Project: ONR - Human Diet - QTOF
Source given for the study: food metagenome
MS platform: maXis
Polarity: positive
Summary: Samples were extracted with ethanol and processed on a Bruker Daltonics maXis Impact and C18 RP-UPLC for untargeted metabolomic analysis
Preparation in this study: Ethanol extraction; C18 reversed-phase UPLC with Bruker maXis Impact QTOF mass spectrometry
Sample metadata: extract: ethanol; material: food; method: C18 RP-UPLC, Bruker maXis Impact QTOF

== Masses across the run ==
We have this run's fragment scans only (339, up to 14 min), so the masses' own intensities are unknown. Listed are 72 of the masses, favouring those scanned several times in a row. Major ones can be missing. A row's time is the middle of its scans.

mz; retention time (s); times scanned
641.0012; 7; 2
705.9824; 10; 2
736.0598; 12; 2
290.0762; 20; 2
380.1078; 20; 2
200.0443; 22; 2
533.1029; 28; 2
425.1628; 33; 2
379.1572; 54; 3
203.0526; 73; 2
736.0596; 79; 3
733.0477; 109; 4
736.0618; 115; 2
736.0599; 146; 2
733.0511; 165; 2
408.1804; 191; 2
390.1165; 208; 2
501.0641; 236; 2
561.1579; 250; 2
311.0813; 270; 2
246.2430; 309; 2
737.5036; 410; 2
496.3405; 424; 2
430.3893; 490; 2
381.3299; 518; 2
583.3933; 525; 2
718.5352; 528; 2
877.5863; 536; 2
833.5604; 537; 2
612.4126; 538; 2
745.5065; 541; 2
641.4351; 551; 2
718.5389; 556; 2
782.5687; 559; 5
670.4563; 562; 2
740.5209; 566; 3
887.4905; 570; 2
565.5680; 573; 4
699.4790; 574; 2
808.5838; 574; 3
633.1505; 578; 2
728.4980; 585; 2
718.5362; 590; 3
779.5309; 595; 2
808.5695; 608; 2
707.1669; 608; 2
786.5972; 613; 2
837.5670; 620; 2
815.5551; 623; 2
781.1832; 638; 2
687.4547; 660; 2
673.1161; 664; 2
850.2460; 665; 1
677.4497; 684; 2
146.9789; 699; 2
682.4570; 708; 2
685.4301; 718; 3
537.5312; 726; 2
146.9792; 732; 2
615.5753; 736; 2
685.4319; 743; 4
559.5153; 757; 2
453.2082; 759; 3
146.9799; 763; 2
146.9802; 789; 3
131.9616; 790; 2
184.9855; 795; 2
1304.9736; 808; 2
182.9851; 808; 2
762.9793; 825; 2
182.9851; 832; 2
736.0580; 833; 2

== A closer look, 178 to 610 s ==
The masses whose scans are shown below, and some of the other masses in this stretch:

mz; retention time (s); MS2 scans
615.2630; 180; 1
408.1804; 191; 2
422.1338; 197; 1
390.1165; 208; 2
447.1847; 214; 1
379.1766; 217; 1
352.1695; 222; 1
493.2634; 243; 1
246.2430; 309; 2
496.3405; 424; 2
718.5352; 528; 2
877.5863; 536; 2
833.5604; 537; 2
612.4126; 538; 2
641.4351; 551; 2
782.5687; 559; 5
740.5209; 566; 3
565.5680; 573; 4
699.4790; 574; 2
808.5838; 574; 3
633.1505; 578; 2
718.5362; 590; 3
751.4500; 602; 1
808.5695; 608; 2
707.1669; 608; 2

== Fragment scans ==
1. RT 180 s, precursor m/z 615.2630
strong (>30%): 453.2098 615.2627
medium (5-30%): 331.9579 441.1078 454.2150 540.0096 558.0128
Ion formula probably C27H44NaO14+.
Peak formulas, by exact mass: 453.2098 C21H34NaO9+; 615.2627 C27H44NaO14+ (precursor)

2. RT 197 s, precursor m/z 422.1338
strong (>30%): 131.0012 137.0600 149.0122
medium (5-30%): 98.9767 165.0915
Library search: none. No formula scored well. By mass alone: 165.0915 C10H13O2+, 137.0600 C8H9O2+.

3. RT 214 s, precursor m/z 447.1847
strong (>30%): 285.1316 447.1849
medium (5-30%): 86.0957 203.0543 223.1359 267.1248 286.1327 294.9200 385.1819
Likely formula C18H32O11 ([M+Na]+, ion C18H32NaO11+). This scan alone may not settle the call.
Peak formulas, by exact mass: 285.1316 C12H22NaO6+; 447.1849 C18H32NaO11+ (precursor)

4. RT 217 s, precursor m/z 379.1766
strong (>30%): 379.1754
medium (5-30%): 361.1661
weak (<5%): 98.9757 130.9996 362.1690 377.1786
Likely formula C21H22N4O3 ([M+H]+, ion C21H23N4O3+).
Peak formulas, by exact mass: 361.1661 C21H21N4O2+ (loss of H2O); 379.1754 C21H23N4O3+ (precursor)

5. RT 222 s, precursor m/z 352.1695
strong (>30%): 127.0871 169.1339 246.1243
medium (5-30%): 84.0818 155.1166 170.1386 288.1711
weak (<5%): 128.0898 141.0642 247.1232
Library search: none. Ranked ion formulas (unconfirmed): C17H26N3O3S+, score 0.59. The first would be C17H25N3O3S as [M+H]+. If C17H26N3O3S+: fragment formulas: 288.1711 C16H22N3O2+, 247.1232 C17H15N2+, 246.1243 C13H16N3O2+, 169.1339 C9H17N2O+, 127.0871 C6H11N2O+, 84.0818 C5H10N+.

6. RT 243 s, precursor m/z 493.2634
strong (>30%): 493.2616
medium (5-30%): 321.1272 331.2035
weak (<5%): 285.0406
Composition C22H38N4NaO7+; not identified further. Another ion of the same compound would help confirm this.

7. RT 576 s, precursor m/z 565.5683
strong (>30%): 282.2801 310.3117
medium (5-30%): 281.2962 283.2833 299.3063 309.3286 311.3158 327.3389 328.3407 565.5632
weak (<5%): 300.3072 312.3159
Tentatively N-[2-(hexadecanoylamino)ethyl]octadecanamide, CCCCCCCCCCCCCCCCCC(=O)NCCNC(=O)CCCCCCCCCCCCCCC or a related isomer (C36H72N2O2, [M+H]+). Likely class: Fatty Acyls.
Peak formulas, by exact mass: 281.2962 C18H37N2+; 282.2801 C18H36NO+; 299.3063 C18H39N2O+; 310.3117 C20H40NO+; 565.5632 C36H73N2O2+ (precursor)
Ranked candidates for C36H72N2O2 [M+H]+: N-[2-(hexadecanoylamino)ethyl]octadecanamide, CCCCCCCCCCCCCCCCCC(=O)NCCNC(=O)CCCCCCCCCCCCCCC, p=49%; none of these, p=51%

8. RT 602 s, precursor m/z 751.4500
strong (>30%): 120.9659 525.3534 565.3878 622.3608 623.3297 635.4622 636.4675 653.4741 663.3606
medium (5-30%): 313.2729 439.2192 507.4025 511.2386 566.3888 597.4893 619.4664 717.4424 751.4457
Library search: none. No formula scored well. Neutral losses: H3PO4 to 653.4741.

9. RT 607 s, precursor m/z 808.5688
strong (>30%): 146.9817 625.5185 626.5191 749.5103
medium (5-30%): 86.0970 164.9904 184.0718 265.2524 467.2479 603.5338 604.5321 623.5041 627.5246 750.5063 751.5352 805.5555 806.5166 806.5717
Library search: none. No formula scored well. By mass alone: 86.0970 C5H12N+.

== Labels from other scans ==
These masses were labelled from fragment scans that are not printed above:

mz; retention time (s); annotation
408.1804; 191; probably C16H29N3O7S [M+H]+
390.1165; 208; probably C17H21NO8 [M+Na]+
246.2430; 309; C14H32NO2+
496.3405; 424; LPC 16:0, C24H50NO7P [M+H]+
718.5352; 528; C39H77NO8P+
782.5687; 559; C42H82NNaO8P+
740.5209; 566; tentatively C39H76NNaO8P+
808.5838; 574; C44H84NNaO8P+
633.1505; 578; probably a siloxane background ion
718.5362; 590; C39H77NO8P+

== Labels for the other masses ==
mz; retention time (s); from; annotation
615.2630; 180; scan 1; tentatively C27H44NaO14+
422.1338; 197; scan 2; not assigned
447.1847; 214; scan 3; probably C18H32O11 [M+Na]+
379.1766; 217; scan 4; probably C21H22N4O3 [M+H]+
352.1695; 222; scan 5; not assigned
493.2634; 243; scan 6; probably C22H38N4NaO7+
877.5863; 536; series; likely an ethoxylated polymer, one of a series with steps of C2H4O
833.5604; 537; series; likely an ethoxylated polymer, one of a series with steps of C2H4O
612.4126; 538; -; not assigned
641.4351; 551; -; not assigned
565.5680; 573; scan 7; tentatively N-[2-(hexadecanoylamino)ethyl]octadecanamide or an isomer, C36H72N2O2 [M+H]+, usually a lab contaminant
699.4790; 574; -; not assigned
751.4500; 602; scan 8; not assigned
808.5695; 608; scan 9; not assigned
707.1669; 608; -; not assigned